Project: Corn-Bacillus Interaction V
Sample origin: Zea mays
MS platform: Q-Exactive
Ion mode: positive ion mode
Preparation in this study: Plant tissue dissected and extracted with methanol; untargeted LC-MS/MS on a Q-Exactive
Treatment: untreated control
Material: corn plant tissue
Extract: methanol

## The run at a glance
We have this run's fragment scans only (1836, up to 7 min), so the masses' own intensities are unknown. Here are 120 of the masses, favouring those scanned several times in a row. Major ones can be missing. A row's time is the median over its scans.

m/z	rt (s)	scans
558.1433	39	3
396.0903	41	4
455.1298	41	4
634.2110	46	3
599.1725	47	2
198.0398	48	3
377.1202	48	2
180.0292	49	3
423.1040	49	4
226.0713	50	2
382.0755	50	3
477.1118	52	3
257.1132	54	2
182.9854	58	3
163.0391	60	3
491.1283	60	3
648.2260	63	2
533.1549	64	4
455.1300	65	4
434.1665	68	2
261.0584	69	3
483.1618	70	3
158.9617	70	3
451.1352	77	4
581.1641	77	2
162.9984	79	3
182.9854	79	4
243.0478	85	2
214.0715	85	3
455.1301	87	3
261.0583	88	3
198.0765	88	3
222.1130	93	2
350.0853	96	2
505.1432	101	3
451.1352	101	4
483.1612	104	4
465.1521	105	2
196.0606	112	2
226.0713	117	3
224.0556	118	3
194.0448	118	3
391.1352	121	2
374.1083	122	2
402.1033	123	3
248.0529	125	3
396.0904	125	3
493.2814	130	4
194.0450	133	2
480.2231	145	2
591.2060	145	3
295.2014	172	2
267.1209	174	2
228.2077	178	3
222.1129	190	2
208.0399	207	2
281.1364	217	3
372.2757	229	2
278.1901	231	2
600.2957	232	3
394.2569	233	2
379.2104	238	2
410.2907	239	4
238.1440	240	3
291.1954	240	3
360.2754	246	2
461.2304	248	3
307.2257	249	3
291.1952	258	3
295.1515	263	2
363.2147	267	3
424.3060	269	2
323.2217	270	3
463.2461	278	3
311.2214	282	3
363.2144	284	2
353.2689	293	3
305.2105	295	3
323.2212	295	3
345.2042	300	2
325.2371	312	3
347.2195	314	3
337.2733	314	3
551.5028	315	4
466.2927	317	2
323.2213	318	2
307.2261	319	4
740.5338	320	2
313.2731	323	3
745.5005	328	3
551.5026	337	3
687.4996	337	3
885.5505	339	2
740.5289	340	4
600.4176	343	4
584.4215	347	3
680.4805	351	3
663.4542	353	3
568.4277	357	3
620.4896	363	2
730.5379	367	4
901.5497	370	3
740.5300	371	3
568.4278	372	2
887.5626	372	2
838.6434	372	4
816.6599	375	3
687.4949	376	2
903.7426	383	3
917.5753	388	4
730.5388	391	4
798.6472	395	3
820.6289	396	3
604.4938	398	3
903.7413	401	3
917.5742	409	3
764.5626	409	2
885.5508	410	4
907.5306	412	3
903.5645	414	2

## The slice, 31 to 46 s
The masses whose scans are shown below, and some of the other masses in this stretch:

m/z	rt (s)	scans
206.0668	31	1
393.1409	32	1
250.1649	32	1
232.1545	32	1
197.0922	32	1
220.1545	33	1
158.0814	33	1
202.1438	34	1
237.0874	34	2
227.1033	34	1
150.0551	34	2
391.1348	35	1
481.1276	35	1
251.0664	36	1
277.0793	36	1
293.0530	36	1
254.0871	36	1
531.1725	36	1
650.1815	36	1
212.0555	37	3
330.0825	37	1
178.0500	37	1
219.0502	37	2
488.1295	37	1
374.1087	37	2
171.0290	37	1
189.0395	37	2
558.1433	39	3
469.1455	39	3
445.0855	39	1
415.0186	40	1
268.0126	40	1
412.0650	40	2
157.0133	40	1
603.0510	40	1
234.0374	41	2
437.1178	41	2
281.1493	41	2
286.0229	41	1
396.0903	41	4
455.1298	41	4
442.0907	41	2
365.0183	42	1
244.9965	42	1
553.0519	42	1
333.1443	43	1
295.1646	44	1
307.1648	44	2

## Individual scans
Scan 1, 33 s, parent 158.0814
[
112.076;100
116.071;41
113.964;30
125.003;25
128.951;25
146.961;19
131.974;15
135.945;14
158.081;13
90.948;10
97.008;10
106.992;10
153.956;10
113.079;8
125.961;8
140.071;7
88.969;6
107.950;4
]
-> Tentatively N-acetylproline, CC(=O)N1CCCC1C(=O)O or a related isomer (C7H11NO3, [M+H]+).

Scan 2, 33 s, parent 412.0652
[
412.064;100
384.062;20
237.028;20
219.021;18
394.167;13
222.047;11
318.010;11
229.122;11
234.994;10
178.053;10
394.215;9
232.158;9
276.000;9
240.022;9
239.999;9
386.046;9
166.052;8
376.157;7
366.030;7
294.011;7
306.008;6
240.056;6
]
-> Tentative composition C15H19KNO10+. This ion alone may not settle the call.

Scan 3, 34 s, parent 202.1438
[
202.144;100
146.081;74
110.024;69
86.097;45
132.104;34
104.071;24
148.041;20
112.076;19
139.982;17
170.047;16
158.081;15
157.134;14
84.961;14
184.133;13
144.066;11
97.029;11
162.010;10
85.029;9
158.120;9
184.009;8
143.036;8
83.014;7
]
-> Ion C10H20NO3+, likely [M+H]+ of C10H19NO3; structure open. Confidence 0.80.
Peaks:
  202.144 precursor
  184.133 C10H18NO2+ (H2O lost)
  158.081 C7H12NO3+ (C3H8 lost)
  146.081 C6H12NO3+ (C4H8 lost)
  144.066 C6H10NO3+ (C4H10 lost)
  112.076 C6H10NO+ (C4H10O2 lost)
  104.071 C4H10NO2+ (C6H10O lost)
  97.029 C5H5O2+
  86.097 C5H12N+
  85.029 C4H5O2+
  83.014 C4H3O2+

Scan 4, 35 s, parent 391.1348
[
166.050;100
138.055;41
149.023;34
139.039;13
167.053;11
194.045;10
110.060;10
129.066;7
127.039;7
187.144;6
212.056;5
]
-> Tentatively DIMBOA + O-Hex, COc1ccc2c(c1)OC(OC1OC(CO)C(O)C(O)C1O)C(=O)N2O or a related isomer (C15H19NO10, [M+NH4]+). Confidence 0.70.
Peaks:
  212.056 C9H10NO5+
  194.045 C9H8NO4+
  187.144 C9H19N2O2+
  166.050 C8H8NO3+
  149.023 C8H5O3+
  139.039 C7H7O3+
  138.055 C7H8NO2+
  129.066 C5H9N2O2+
  127.039 C6H7O3+
  110.060 C6H8NO+

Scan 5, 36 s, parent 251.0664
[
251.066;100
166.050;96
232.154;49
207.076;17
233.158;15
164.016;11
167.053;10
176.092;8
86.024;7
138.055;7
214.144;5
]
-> Mass differences fit CO2 to 207.076. Low-mass fragments fit 86.024 C3H4NO2+. Formula: undetermined. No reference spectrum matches.

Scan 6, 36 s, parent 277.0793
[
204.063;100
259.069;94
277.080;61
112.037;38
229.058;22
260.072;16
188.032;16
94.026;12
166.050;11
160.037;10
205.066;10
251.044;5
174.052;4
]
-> Mass differences fit H2O to 259.069. Tentative formulas, best first: C11H12F3N2O3+, score 0.10. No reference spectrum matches.

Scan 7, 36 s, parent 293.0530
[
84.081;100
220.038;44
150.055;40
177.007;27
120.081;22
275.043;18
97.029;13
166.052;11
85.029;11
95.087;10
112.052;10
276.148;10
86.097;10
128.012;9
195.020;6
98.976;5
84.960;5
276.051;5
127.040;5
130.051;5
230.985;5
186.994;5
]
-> Mass differences fit H2O to 275.043. Tentative formulas, best first: C9H14N2O7P+, score 0.77; C14H10N2NaO4+, score 0.11. Top candidate: [M+H]+ of C9H13N2O7P. Assuming C9H14N2O7P+: assigned product ions: 275.043 C9H12N2O6P+, 220.038 C7H11NO5P+, 177.007 C4H6N2O4P+, 150.055 C8H8NO2+, 130.051 C5H8NO3+, 128.012 CH7NO4P+, 127.040 C6H7O3+, 120.081 C8H10N+, 97.029 C5H5O2+, 95.087 C7H11+, 86.097 C5H12N+, 85.029 C4H5O2+, 84.081 C5H10N+. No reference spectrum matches.

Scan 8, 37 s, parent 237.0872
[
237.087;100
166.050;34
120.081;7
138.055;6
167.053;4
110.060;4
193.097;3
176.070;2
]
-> Ion C11H13N2O4+, likely [M+H]+ of C11H12N2O4; structure open. Confidence 0.85.
Peaks:
  237.087 precursor
  193.097 C10H13N2O2+ (CO2 lost)
  176.070 C10H10NO2+ (CH3NO2 lost)
  166.050 C8H8NO3+ (C3H5NO lost)
  138.055 C7H8NO2+ (C4H5NO2 lost)
  120.081 C8H10N+
  110.060 C6H8NO+

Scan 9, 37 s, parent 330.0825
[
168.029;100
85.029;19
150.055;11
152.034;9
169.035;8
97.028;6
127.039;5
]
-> Ion C13H16NO9+, likely [M+H]+ of C13H15NO9; structure open. Confidence 0.82.
Peaks:
  168.029 C7H6NO4+
  152.034 C7H6NO3+
  150.055 C8H8NO2+
  127.039 C6H7O3+
  97.028 C5H5O2+
  85.029 C4H5O2+

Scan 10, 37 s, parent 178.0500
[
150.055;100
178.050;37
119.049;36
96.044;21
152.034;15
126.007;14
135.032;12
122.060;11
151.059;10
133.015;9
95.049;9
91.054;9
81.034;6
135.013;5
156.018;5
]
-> Ion C9H8NO3+, likely [M+H]+ of C9H7NO3; structure open. Confidence 0.71.
Candidates for C9H7NO3 [M+H]+, with the chance of each:
  5-Methoxyisatin, COc1ccc2c(c1)C(=O)C(=O)N2 0.06
  6-methoxy-1,3-benzoxazole-2-carbaldehyde, COc1ccc2nc(C=O)oc2c1 0.04
  none of these 0.90
Peaks:
  178.050 precursor
  152.034 C7H6NO3+ (C2H2 lost)
  150.055 C8H8NO2+ (CO lost)
  135.032 C7H5NO2+•
  122.060 C7H8NO+ (C2O2 lost)
  119.049 C8H7O+ (CHNO2 lost)
  96.044 C5H6NO+ (C4H2O2 lost)
  95.049 C6H7O+ (C3HNO2 lost)
  91.054 C7H7+ (C2HNO3 lost)
  81.034 C5H5O+ (C4H3NO2 lost)

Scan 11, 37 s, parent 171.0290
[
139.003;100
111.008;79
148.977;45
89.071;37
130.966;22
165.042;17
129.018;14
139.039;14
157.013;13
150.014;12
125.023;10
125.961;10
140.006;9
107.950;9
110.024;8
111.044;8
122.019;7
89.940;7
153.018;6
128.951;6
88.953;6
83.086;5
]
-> Ion C7H7O5+, likely [M+H]+ of C7H6O5; structure open. Confidence 0.82.
Candidates for C7H6O5 [M+H]+, with the chance of each:
  methyl 2-(2,5-dioxofuran-3-yl)acetate, COC(=O)CC1=CC(=O)OC1=O 0.35
  none of these 0.65
Peaks:
  157.013 C6H5O5+ (CH2 lost)
  153.018 C7H5O4+ (H2O lost)
  129.018 C5H5O4+ (C2H2O lost)
  125.023 C6H5O3+ (CH2O2 lost)
  111.008 C5H3O3+ (C2H4O2 lost)

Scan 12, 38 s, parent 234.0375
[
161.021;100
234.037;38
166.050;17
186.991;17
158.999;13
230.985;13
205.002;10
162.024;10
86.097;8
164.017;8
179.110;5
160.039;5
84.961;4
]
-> Tentative composition C9H9NNaO5+. Confidence 0.53.
Candidates for C9H9NO5 [M+Na]+, with the chance of each:
  Topaquinone, NC(CC1=CC(=O)C(=O)C=C1O)C(=O)O 0.34
  none of these 0.66
Peaks:
  234.037 precursor
  166.050 C8H8NO3+ (CHNaO2 lost)
  161.021 C7H6NaO3+ (C2H3NO2 lost)
  160.039 C9H6NO2+

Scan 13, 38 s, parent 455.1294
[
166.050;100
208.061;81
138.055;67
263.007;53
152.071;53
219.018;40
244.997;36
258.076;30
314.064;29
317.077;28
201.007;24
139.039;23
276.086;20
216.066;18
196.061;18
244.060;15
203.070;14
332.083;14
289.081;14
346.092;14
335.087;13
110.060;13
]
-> Tentative composition C19H23N2O11+. Confidence 0.59.
Peaks:
  346.092 C17H16NO7+
  335.087 C15H15N2O7+
  317.077 C15H13N2O6+
  314.064 C16H12NO6+
  289.081 C14H13N2O5+
  276.086 C14H14NO5+
  258.076 C14H12NO4+
  244.060 C13H10NO4+
  216.066 C12H10NO3+
  208.061 C10H10NO4+
  203.070 C12H11O3+
  196.061 C9H10NO4+
  166.050 C8H8NO3+
  152.071 C8H10NO2+
  139.039 C7H7O3+
  138.055 C7H8NO2+
  110.060 C6H8NO+

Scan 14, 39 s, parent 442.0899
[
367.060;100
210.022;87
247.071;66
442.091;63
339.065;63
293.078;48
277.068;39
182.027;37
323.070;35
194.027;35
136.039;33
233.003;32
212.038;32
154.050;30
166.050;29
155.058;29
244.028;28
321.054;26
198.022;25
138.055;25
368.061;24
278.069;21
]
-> Mass differences fit C2H5NO2 to 367.060. Tentative formulas, best first: C18H21NO10P+, score 0.09. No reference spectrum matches.

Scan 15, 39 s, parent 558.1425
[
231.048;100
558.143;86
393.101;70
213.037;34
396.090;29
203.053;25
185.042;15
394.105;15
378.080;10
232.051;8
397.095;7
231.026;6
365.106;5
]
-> Ion C21H29NNaO15+, likely [M+Na]+ of C21H29NO15; structure open. Confidence 0.78.
Peaks:
  558.143 precursor
  396.090 C15H19NNaO10+
  378.080 C15H17NNaO9+
  231.048 C7H12NaO7+
  231.026 C10H8NaO5+
  213.037 C7H10NaO6+
  203.053 C6H12NaO6+
  185.042 C6H10NaO5+

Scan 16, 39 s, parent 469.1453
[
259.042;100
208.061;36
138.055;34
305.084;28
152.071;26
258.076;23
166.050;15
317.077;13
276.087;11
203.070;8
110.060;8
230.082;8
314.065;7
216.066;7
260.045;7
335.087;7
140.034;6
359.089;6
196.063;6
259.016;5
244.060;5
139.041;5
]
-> Low-mass fragments fit 140.034 C6H6NO3+. Tentative formulas, best first: C20H25N2O11+, score 0.21. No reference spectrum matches.

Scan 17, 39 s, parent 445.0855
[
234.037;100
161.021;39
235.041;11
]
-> Tentative composition C18H18N2NaO10+. Confidence 0.89.
Peaks:
  234.037 C9H9NNaO5+
  161.021 C7H6NaO3+

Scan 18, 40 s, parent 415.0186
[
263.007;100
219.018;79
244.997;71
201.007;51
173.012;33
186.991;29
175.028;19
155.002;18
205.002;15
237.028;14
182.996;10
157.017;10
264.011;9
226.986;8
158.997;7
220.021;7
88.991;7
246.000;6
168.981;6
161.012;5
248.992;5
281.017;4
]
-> Reads as metal adduct ion. Confidence 0.69.

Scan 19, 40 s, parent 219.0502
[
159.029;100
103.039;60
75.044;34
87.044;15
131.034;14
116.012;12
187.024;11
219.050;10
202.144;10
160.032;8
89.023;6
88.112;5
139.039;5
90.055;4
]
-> Ion C8H11O7+, likely [M+H]+ of C8H10O7; structure open. Confidence 0.73.
Peaks:
  219.050 precursor
  187.024 C7H7O6+ (CH4O lost)
  159.029 C6H7O5+ (C2H4O2 lost)
  139.039 C7H7O3+ (CH4O4 lost)
  131.034 C5H7O4+ (C3H4O3 lost)
  103.039 C4H7O3+
  89.023 C3H5O3+
  87.044 C4H7O2+
  75.044 C3H7O2+

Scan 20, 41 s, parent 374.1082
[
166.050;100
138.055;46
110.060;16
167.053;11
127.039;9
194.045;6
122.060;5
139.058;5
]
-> Comes out with scan 4, and the two masses fit one molecule, C15H19NO10, as [M+NH4]+ there and [M+H]+ here. [M+H]+ of C15H19NO10; probably DIMBOA + O-Hex, COc1ccc2c(c1)OC(OC1OC(CO)C(O)C(O)C1O)C(=O)N2O or a near isomer. Confidence 0.72.
Peaks:
  194.045 C9H8NO4+
  166.050 C8H8NO3+
  138.055 C7H8NO2+
  127.039 C6H7O3+
  122.060 C7H8NO+
  110.060 C6H8NO+

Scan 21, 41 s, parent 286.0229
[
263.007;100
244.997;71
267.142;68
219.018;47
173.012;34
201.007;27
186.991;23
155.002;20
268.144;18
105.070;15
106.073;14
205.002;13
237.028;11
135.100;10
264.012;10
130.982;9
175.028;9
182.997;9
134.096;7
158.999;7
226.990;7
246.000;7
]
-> Formula: undetermined. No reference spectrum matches.

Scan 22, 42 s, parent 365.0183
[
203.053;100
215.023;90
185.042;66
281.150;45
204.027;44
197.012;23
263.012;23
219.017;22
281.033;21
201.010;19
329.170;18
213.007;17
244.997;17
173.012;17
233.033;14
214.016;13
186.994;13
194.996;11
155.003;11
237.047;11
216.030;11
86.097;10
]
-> Low-mass fragments fit 86.097 C5H12N+. Tentative formulas, best first: C13H9N4O7S+, score 0.12. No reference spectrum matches.

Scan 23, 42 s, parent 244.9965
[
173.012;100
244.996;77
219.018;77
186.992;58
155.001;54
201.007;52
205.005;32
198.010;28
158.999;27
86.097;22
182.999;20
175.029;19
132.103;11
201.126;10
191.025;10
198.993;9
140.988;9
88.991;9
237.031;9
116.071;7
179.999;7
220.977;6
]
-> Reads as metal adduct ion. Confidence 0.51.

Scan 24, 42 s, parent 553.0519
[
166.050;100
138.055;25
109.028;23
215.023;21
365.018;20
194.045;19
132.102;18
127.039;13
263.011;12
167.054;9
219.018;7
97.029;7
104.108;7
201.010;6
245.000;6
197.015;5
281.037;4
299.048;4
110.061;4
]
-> Low-mass fragments fit 104.108 C5H14NO+, 97.029 C5H5O2+. Formula: undetermined. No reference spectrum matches.

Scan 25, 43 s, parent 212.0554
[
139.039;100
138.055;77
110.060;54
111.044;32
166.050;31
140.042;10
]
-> [M+H]+ of C9H9NO5, probably DIMBOA, COc1ccc2c(c1)OC(O)C(=O)N2O. Confidence 0.74.
Candidates for C9H9NO5 [M+H]+, with the chance of each:
  DIMBOA, COc1ccc2c(c1)OC(O)C(=O)N2O 0.74
  2,5-dihydroxy-7-methoxy-4H-1,4-benzoxazin-3-one, COc1cc(O)c2c(c1)OC(O)C(=O)N2 0.03
  none of these 0.23
Peaks:
  166.050 C8H8NO3+ (CH2O2 lost)
  139.039 C7H7O3+ (C2H3NO2 lost)
  138.055 C7H8NO2+ (C2H2O3 lost)
  111.044 C6H7O2+
  110.060 C6H8NO+

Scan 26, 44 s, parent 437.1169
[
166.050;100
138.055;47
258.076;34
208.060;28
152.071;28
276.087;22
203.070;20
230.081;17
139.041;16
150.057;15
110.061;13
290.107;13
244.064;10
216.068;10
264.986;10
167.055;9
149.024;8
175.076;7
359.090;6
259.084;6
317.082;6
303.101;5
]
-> Low-mass fragments fit 110.061 C6H8NO+. Tentative formulas, best first: C19H21N2O10+, score 0.11. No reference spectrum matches.

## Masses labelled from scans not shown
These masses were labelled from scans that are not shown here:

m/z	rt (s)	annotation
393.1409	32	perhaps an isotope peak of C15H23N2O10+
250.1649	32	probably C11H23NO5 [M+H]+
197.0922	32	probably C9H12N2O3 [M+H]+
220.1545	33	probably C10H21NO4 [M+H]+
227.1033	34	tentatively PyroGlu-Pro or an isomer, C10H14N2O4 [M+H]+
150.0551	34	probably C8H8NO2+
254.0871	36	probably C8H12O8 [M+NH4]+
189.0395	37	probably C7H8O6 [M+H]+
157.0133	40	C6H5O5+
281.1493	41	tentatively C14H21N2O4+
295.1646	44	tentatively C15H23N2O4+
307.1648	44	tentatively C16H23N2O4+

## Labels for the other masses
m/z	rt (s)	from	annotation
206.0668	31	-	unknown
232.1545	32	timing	probably [M+H-H2O]+ of the molecule that gives 250.1649 (C11H23NO5)
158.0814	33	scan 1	tentatively N-acetylproline or an isomer, C7H11NO3 [M+H]+
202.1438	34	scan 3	probably C10H19NO3 [M+H]+
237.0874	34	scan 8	probably C11H12N2O4 [M+H]+
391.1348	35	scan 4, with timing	probably [M+NH4]+ of the molecule that gives 374.1087 (likely DIMBOA + O-Hex or an isomer)
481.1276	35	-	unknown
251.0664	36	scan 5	unknown
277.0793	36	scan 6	unknown
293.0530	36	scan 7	unknown
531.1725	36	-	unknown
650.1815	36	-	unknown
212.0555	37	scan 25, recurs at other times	likely DIMBOA, C9H9NO5 [M+H]+ (perhaps background, or a peak's tail)
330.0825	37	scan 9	probably C13H15NO9 [M+H]+
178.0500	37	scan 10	probably C9H7NO3 [M+H]+
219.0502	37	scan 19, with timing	probably [M+H-H2O]+ of the molecule that gives 254.0871 (C8H12O8)
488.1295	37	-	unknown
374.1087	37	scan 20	likely DIMBOA + O-Hex or an isomer, C15H19NO10 [M+H]+
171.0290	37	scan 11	probably C7H6O5 [M+H]+
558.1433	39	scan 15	probably C21H29NO15 [M+Na]+
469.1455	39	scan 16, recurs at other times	unknown (perhaps background, or a peak's tail)
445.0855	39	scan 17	tentatively C18H18N2NaO10+
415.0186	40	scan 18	probably a metal adduct ion
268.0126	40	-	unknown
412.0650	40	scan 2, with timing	probably [M+K]+ of the molecule that gives 374.1087 (likely DIMBOA + O-Hex or an isomer)
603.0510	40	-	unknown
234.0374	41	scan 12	tentatively C9H9NNaO5+
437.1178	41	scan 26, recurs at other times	unknown (perhaps background, or a peak's tail)
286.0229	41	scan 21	unknown
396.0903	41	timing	probably [M+Na]+ of the molecule that gives 374.1087 (likely DIMBOA + O-Hex or an isomer)
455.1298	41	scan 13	tentatively C19H23N2O11+
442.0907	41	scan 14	unknown
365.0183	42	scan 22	unknown
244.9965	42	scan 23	probably a metal adduct ion
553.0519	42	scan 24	unknown
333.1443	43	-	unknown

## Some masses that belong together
- At 32 s, 2 masses probably come from one molecule, C11H23NO5: 250.1649 [M+H]+ and 232.1545 [M+H-H2O]+.
- At 36 s, 2 masses probably come from one molecule, C8H12O8: 254.0871 [M+NH4]+ and 219.0502 [M+H-H2O]+.
- At 37 s, 4 masses probably come from one molecule, likely DIMBOA + O-Hex or an isomer (C15H19NO10): 374.1087 [M+H]+, 396.0903 [M+Na]+, 391.1348 [M+NH4]+ and 412.0650 [M+K]+.